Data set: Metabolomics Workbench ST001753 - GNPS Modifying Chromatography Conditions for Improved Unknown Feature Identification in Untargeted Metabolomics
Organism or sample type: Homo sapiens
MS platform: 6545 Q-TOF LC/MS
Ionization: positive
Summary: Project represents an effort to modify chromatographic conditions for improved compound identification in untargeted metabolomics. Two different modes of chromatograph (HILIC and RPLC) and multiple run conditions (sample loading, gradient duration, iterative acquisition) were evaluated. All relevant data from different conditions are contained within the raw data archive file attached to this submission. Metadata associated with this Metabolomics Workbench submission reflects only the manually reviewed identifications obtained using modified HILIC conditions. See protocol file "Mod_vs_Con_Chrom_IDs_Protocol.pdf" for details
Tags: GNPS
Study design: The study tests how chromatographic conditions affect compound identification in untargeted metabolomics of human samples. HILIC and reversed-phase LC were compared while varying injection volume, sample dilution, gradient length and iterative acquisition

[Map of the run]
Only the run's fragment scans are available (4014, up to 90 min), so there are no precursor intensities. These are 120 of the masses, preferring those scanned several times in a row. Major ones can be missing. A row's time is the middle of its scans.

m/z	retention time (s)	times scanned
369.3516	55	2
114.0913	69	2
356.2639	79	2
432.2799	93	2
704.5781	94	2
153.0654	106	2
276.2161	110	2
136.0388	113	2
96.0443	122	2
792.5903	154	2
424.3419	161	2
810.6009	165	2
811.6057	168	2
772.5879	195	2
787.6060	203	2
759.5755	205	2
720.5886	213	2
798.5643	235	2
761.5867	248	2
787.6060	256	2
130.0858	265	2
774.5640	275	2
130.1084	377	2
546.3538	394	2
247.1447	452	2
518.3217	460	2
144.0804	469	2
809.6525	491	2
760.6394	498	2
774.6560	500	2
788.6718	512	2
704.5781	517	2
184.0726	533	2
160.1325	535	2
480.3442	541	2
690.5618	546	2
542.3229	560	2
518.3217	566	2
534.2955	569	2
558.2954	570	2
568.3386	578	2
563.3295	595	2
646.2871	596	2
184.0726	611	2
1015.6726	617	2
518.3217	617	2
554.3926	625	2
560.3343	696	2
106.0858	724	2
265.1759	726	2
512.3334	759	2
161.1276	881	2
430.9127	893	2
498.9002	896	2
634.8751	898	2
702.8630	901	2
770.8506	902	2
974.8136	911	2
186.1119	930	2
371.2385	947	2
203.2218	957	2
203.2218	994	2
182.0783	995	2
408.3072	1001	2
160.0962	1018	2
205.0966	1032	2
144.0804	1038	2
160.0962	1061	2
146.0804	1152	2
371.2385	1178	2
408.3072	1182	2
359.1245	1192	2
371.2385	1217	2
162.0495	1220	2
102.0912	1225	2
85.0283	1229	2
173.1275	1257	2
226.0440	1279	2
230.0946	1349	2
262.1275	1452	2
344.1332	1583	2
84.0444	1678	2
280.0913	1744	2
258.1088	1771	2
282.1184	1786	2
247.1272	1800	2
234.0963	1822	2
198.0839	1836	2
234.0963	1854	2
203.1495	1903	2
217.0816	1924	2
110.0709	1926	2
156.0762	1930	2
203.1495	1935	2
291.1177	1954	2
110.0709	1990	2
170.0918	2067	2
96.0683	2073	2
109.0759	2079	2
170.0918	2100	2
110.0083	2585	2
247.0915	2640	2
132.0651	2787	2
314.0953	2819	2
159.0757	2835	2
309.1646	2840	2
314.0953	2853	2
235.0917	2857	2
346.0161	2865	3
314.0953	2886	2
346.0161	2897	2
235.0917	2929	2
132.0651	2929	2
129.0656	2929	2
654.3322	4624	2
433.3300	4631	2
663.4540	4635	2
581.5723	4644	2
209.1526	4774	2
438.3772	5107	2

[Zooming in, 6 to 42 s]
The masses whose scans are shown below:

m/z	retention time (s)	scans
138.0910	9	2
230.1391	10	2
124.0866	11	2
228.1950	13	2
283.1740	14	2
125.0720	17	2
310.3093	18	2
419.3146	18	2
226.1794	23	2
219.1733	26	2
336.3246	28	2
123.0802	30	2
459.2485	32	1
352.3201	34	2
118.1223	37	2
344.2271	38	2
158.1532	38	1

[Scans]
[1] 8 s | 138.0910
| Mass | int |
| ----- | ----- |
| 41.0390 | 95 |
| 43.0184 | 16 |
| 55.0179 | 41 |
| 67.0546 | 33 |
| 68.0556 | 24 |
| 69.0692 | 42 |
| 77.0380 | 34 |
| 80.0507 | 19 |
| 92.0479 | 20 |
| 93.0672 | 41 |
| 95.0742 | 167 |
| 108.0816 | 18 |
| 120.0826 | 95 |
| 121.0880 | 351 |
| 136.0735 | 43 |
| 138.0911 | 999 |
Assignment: Ion C8H12NO+, likely [M+H]+ of C8H11NO; structure open. This scan alone may not settle the call.
Peaks:
- m/z 138.0911 C8H12NO+ precursor
- m/z 121.0880 C8H11N+•
- m/z 77.0380 C6H5+ (loss of C2H7NO)
- m/z 69.0692 C5H9+ (loss of C3H3NO)
- m/z 67.0546 C5H7+ (loss of C3H5NO)
- m/z 55.0179 C3H3O+ (loss of C5H9N)
- m/z 43.0184 C2H3O+ (loss of C6H9N)
- m/z 41.0390 C3H5+ (loss of C5H7NO)

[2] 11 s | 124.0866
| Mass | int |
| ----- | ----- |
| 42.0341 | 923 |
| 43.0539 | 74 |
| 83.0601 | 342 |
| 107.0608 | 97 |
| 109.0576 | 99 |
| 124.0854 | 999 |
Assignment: Ion formula C6H10N3+; adduct and structure open. May be an in-source fragment.
Peaks:
- m/z 124.0854 C6H10N3+ precursor
- m/z 107.0608 C6H7N2+ (loss of NH3)
- m/z 83.0601 C4H7N2+ (loss of C2H3N)
- m/z 43.0539 C3H7+ (loss of C3H3N3)
- m/z 42.0341 C2H4N+ (loss of C4H6N2)

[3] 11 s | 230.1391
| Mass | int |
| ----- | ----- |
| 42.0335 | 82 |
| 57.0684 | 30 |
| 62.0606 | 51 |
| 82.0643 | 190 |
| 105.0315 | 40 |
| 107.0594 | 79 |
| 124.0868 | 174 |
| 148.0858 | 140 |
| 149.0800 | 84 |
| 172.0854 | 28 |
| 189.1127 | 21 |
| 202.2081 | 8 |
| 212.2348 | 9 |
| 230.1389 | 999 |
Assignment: Ion formula C12H16N5+; adduct and structure open. Likely class: Diazines.
Peaks:
- m/z 230.1389 C12H16N5+ precursor
- m/z 189.1127 C10H13N4+ (loss of C2H3N)
- m/z 148.0858 C8H10N3+ (loss of C4H6N2)
- m/z 124.0868 C6H10N3+ (loss of C6H6N2)
- m/z 107.0594 C6H7N2+ (loss of C6H9N3)
- m/z 105.0315 C5H3N3+•
- m/z 82.0643 C5H8N+ (loss of C7H8N4)
- m/z 42.0335 C2H4N+ (loss of C10H12N4)

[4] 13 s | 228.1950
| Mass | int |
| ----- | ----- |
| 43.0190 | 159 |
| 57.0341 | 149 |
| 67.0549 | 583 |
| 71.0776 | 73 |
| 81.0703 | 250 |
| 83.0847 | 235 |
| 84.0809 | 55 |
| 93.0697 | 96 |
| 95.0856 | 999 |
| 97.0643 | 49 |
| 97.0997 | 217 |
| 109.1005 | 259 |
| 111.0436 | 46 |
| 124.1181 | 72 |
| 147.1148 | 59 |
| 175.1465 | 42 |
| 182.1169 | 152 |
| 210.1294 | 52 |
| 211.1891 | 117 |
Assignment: Ion formula C13H26NO2+; adduct and structure open.
Peaks:
- m/z 111.0436 C6H7O2+
- m/z 109.1005 C8H13+ (loss of C5H13NO2)
- m/z 97.0643 C6H9O+ (loss of C7H17NO)
- m/z 95.0856 C7H11+ (loss of C6H15NO2)
- m/z 93.0697 C7H9+
- m/z 84.0809 C5H10N+ (loss of C8H16O2)
- m/z 83.0847 C6H11+ (loss of C7H15NO2)
- m/z 81.0703 C6H9+ (loss of C7H17NO2)
- m/z 67.0549 C5H7+ (loss of C8H19NO2)
- m/z 57.0341 C3H5O+ (loss of C10H21NO)

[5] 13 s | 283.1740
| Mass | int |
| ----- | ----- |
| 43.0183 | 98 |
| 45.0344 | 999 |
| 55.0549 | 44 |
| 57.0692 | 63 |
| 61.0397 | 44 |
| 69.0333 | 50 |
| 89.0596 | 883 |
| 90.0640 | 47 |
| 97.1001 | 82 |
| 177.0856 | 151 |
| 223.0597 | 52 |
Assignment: [M+H]+ of C12H26O7: Hexaethylene glycol, OCCOCCOCCOCCOCCOCCO. Likely class: Organooxygen compounds.
Candidates for C12H26O7 [M+H]+, with the chance of each:
- Hexaethylene glycol, OCCOCCOCCOCCOCCOCCO: 0.93
- other: 0.07
Peaks:
- m/z 97.1001 C7H13+
- m/z 89.0596 C4H9O2+ (piece *CCOCCO)
- m/z 69.0333 C4H5O+
- m/z 57.0692 C4H9+
- m/z 55.0549 C4H7+
- m/z 45.0344 C2H5O+
- m/z 43.0183 C2H3O+

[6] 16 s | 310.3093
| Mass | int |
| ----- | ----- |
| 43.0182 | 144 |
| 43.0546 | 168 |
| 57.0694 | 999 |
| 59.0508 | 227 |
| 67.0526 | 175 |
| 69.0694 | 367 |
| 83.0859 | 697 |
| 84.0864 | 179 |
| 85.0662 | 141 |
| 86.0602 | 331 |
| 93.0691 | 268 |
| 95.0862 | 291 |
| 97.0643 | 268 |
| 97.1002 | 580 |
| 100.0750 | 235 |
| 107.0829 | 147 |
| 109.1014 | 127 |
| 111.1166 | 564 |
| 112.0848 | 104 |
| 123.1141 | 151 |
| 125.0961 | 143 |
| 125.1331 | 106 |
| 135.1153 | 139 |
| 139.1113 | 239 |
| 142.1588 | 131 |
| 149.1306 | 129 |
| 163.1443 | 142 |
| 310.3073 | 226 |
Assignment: Tentative composition C20H40NO+.
Peaks:
- m/z 310.3073 C20H40NO+ precursor
- m/z 142.1588 C9H20N+ (loss of C11H20O)
- m/z 139.1113 C9H15O+ (loss of C11H25N)
- m/z 125.1331 C9H17+ (loss of C11H23NO)
- m/z 125.0961 C8H13O+ (loss of C12H27N)
- m/z 111.1166 C8H15+ (loss of C12H25NO)
- m/z 109.1014 C8H13+
- m/z 100.0750 C5H10NO+
- m/z 97.1002 C7H13+
- m/z 97.0643 C6H9O+
- m/z 95.0862 C7H11+
- m/z 93.0691 C7H9+
- m/z 86.0602 C4H8NO+
- m/z 83.0859 C6H11+
- m/z 69.0694 C5H9+
- m/z 57.0694 C4H9+
- m/z 43.0546 C3H7+
- m/z 43.0182 C2H3O+

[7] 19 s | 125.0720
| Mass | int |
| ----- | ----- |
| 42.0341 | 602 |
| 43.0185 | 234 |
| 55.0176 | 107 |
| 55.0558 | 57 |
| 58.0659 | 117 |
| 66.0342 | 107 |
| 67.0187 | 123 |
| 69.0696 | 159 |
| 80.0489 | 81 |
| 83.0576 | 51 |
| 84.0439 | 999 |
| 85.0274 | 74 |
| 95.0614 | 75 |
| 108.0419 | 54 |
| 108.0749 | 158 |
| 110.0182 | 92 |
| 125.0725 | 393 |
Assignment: Ion formula C6H9N2O+; adduct and structure open.
Peaks:
- m/z 84.0439 C4H6NO+ (loss of C2H3N)
- m/z 80.0489 C5H6N+ (loss of CH3NO)
- m/z 69.0696 C5H9+ (loss of CN2O)
- m/z 67.0187 C4H3O+ (loss of C2H6N2)
- m/z 66.0342 C4H4N+ (loss of C2H5NO)
- m/z 58.0659 C3H8N+ (loss of C3HNO)
- m/z 55.0176 C3H3O+ (loss of C3H6N2)
- m/z 43.0185 C2H3O+ (loss of C4H6N2)
- m/z 42.0341 C2H4N+ (loss of C4H5NO)

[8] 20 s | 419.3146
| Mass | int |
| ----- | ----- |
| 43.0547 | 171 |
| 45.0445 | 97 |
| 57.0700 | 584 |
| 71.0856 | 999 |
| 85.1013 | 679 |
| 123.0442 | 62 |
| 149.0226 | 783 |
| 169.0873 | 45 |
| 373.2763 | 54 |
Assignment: Putatively Bis(3,5,5-trimethylhexyl) phthalate (C26H42O4, [M+H]+): CC(CCOC(=O)c1ccccc1C(=O)OCCC(C)CC(C)(C)C)CC(C)(C)C A positional isomer or stereoisomer could give the same spectrum.
Peaks:
- m/z 149.0226 C8H5O3+
- m/z 85.1013 C6H13+
- m/z 71.0856 C5H11+
- m/z 57.0700 C4H9+
- m/z 43.0547 C3H7+

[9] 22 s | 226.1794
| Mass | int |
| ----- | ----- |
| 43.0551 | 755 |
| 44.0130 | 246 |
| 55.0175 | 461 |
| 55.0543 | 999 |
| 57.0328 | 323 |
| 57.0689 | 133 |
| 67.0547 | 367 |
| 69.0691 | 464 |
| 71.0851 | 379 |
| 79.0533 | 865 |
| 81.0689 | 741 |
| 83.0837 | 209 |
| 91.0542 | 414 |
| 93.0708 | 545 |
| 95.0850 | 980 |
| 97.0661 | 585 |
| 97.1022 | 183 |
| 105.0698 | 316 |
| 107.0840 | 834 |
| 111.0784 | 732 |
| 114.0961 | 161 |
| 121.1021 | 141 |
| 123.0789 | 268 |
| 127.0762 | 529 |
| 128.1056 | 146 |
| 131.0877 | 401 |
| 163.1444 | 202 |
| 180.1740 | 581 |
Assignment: Ion formula C13H24NO2+; adduct and structure open.
Peaks:
- m/z 180.1740 C12H22N+ (loss of CH2O2)
- m/z 105.0698 C8H9+
- m/z 95.0850 C7H11+ (loss of C6H13NO2)
- m/z 91.0542 C7H7+
- m/z 81.0689 C6H9+ (loss of C7H15NO2)
- m/z 79.0533 C6H7+ (loss of C7H17NO2)
- m/z 71.0851 C5H11+ (loss of C8H13NO2)
- m/z 69.0691 C5H9+ (loss of C8H15NO2)
- m/z 67.0547 C5H7+ (loss of C8H17NO2)
- m/z 57.0689 C4H9+ (loss of C9H15NO2)
- m/z 57.0328 C3H5O+ (loss of C10H19NO)
- m/z 55.0543 C4H7+ (loss of C9H17NO2)
- m/z 55.0175 C3H3O+ (loss of C10H21NO)
- m/z 44.0130 CH2NO+ (loss of C12H22O)
- m/z 43.0551 C3H7+ (loss of C10H17NO2)

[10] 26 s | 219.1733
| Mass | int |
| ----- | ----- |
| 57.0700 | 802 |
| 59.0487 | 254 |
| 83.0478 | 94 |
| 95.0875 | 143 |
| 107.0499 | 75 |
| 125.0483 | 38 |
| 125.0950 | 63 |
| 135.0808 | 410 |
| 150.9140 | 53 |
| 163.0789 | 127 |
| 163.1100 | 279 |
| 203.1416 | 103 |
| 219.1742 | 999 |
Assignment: Ion formula C15H23O+; adduct and structure open.
Peaks:
- m/z 219.1742 C15H23O+ precursor
- m/z 203.1416 C14H19O+ (loss of CH4)
- m/z 135.0808 C9H11O+ (loss of C6H12)
- m/z 125.0950 C8H13O+ (loss of C7H10)
- m/z 107.0499 C7H7O+ (loss of C8H16)
- m/z 59.0487 C3H7O+ (loss of C12H16)
- m/z 57.0700 C4H9+ (loss of C11H14O)

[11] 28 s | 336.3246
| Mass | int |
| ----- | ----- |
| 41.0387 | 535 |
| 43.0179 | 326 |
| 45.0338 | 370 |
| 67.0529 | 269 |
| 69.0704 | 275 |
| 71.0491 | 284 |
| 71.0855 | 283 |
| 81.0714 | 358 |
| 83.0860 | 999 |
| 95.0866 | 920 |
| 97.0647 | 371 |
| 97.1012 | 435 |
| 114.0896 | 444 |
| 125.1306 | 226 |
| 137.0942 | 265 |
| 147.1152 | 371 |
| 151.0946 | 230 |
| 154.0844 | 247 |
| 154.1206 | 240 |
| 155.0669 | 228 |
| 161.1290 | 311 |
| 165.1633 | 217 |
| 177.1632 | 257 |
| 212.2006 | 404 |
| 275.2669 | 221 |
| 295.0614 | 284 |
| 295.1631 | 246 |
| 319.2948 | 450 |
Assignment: Tentative composition C22H42NO+. This scan alone may not settle the call.

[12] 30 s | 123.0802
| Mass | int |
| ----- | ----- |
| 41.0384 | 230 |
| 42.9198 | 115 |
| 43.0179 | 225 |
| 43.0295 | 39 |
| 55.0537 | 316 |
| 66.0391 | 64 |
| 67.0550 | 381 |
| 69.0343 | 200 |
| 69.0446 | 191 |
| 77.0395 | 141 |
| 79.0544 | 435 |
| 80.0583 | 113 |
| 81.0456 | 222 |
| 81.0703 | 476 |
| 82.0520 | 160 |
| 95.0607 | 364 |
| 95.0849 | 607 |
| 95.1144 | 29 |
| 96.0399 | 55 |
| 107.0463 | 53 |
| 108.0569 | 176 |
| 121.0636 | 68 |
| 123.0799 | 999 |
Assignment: Ion formula C8H11O+; adduct and structure open.
Candidates for C8H10O [M+H]+, with the chance of each:
- 1-methylbicyclo[3.2.0]hept-3-en-6-one, CC12CC=CC1C(=O)C2: 0.05
- 3-[(1R,2R)-2-ethenylcyclopropyl]prop-2-enal, C=CC1CC1C=CC=O: 0.04
- 3-methylbicyclo[3.2.0]hept-2-en-6-one, CC1=CC2CC(=O)C2C1: 0.03
- other: 0.88
Peaks:
- m/z 123.0799 C8H11O+ precursor
- m/z 108.0569 C7H8O+•
- m/z 95.0849 C7H11+ (loss of CO)
- m/z 81.0703 C6H9+ (loss of C2H2O)
- m/z 79.0544 C6H7+ (loss of C2H4O)
- m/z 69.0343 C4H5O+ (loss of C4H6)
- m/z 67.0550 C5H7+ (loss of C3H4O)
- m/z 55.0537 C4H7+ (loss of C4H4O)
- m/z 43.0179 C2H3O+ (loss of C6H8)
- m/z 41.0384 C3H5+ (loss of C5H6O)

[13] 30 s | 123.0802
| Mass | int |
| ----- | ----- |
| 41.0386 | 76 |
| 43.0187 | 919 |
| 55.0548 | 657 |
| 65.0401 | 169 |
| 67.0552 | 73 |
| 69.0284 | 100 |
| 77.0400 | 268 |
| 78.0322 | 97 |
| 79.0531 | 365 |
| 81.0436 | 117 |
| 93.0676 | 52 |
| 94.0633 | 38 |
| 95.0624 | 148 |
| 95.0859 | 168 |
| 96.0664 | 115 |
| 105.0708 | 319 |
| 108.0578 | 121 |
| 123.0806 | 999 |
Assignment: Ion formula C8H11O+; adduct and structure open. This scan alone may not settle the call.
Candidates for C8H10O [M+H]+, with the chance of each:
- 1-methylbicyclo[3.2.0]hept-3-en-6-one, CC12CC=CC1C(=O)C2: 0.05
- 3-[(1R,2R)-2-ethenylcyclopropyl]prop-2-enal, C=CC1CC1C=CC=O: 0.03
- 3-methylbicyclo[3.2.0]hept-2-en-6-one, CC1=CC2CC(=O)C2C1: 0.03
- other: 0.89
Peaks:
- m/z 123.0806 C8H11O+ precursor
- m/z 95.0859 C7H11+ (loss of CO)
- m/z 79.0531 C6H7+ (loss of C2H4O)
- m/z 55.0548 C4H7+ (loss of C4H4O)
- m/z 43.0187 C2H3O+ (loss of C6H8)
- m/z 41.0386 C3H5+ (loss of C5H6O)

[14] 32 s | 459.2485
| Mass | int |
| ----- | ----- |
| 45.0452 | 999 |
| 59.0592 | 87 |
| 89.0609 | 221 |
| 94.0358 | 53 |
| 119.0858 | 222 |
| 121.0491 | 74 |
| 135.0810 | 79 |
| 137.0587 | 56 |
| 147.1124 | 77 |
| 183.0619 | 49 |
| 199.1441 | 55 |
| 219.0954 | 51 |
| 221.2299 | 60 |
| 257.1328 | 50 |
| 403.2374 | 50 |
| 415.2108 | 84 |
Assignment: Fragments with one fitting formula: 147.1124 C6H15N2O2+, 135.0810 C9H11O+, 119.0858 C9H11+. No confident formula. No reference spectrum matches.

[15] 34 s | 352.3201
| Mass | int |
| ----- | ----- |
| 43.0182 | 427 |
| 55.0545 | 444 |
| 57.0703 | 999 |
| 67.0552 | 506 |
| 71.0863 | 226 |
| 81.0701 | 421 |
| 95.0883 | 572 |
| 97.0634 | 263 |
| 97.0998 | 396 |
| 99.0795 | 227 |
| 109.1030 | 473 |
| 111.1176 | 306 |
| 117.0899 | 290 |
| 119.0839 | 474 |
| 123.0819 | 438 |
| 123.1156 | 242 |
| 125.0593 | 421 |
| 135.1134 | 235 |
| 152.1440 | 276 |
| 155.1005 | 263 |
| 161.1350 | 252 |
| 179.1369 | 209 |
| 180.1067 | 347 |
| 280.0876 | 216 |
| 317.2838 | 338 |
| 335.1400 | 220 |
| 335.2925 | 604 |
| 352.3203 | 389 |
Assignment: Ion formula C22H42NO2+; adduct and structure open.

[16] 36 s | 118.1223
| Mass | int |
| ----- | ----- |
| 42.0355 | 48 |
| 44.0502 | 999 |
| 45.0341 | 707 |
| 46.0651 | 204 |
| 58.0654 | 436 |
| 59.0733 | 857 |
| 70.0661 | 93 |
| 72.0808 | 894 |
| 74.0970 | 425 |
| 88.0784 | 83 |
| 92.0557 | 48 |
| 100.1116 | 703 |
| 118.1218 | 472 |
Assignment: Level 2: N,N-Diethylethanolamine | C6H15NO | [M+H]+ | CCN(CC)CCO A positional isomer or stereoisomer could give the same spectrum. Class: Organonitrogen compounds.
Peaks:
- m/z 118.1218 C6H16NO+ precursor
- m/z 100.1116 C6H14N+ (loss of H2O)
- m/z 74.0970 C4H12N+ (loss of C2H4O)
- m/z 72.0808 C4H10N+ (loss of C2H6O)
- m/z 58.0654 C3H8N+ (loss of C3H8O)
- m/z 46.0651 C2H8N+ (loss of C4H8O)
- m/z 45.0341 C2H5O+ (loss of C4H11N)
- m/z 44.0502 C2H6N+ (loss of C4H10O)

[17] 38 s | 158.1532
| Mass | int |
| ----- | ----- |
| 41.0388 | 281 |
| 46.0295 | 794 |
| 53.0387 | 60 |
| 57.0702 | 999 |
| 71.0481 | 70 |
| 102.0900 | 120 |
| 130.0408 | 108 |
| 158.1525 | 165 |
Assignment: Ion C9H20NO+, likely [M+H]+ of C9H19NO; structure open.
Peaks:
- m/z 158.1525 C9H20NO+ precursor
- m/z 71.0481 C4H7O+ (loss of C5H13N)
- m/z 57.0702 C4H9+ (loss of C5H11NO)
- m/z 53.0387 C4H5+
- m/z 46.0295 CH4NO+ (loss of C8H16)
- m/z 41.0388 C3H5+ (loss of C6H15NO)

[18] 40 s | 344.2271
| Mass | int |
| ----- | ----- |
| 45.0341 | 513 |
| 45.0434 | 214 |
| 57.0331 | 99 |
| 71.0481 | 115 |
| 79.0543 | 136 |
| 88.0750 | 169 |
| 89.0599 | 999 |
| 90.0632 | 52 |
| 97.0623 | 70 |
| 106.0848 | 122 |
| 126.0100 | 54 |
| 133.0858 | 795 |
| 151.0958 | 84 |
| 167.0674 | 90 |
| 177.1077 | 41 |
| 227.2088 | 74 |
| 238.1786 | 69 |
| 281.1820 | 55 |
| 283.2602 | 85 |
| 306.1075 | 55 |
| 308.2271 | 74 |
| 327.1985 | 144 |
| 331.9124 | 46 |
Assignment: [M+NH4]+ of C14H30O8: heptaethylene glycol, OCCOCCOCCOCCOCCOCCOCCO. Likely class: Organooxygen compounds.
Candidates for C14H30O8 [M+NH4]+, with the chance of each:
- heptaethylene glycol, OCCOCCOCCOCCOCCOCCOCCO: 0.92
- other: 0.08
Peaks:
- m/z 151.0958 C6H15O4+ (piece *OCCOCCOCCO)
- m/z 133.0858 C6H13O3+ (piece *CCOCCOCCO)
- m/z 89.0599 C4H9O2+ (piece *CCOCCO)
- m/z 79.0543 C6H7+
- m/z 71.0481 C4H7O+
- m/z 57.0331 C3H5O+
- m/z 45.0341 C2H5O+

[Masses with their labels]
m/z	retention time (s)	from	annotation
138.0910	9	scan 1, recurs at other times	probably C8H11NO [M+H]+ (perhaps background, or a peak's tail)
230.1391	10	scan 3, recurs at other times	C12H16N5+ (perhaps background, or a peak's tail)
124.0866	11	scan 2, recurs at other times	C6H10N3+ (perhaps background, or a peak's tail)
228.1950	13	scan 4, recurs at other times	C13H26NO2+ (perhaps background, or a peak's tail)
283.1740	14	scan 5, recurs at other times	Hexaethylene glycol, C12H26O7 [M+H]+, usually a lab contaminant (perhaps background, or a peak's tail)
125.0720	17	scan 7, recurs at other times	C6H9N2O+ (perhaps background, or a peak's tail)
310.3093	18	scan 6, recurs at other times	tentatively C20H40NO+ (perhaps background, or a peak's tail)
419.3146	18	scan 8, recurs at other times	putatively Bis(3,5,5-trimethylhexyl) phthalate or an isomer, C26H42O4 [M+H]+, usually a lab contaminant (perhaps background, or a peak's tail)
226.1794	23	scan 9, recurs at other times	C13H24NO2+ (perhaps background, or a peak's tail)
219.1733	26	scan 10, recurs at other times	C15H23O+ (perhaps background, or a peak's tail)
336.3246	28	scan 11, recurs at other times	tentatively C22H42NO+ (perhaps background, or a peak's tail)
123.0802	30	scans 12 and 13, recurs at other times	C8H11O+ (perhaps background, or a peak's tail)
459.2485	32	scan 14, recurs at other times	not assigned (perhaps background, or a peak's tail)
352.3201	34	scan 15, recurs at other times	probably C22H42NO2+ (perhaps background, or a peak's tail)
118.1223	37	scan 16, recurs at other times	putatively N,N-Diethylethanolamine, C6H15NO [M+H]+, usually a lab contaminant (perhaps background, or a peak's tail)
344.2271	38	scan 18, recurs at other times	heptaethylene glycol, C14H30O8 [M+NH4]+, usually a lab contaminant (perhaps background, or a peak's tail)
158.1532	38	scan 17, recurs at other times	probably C9H19NO [M+H]+ (perhaps background, or a peak's tail)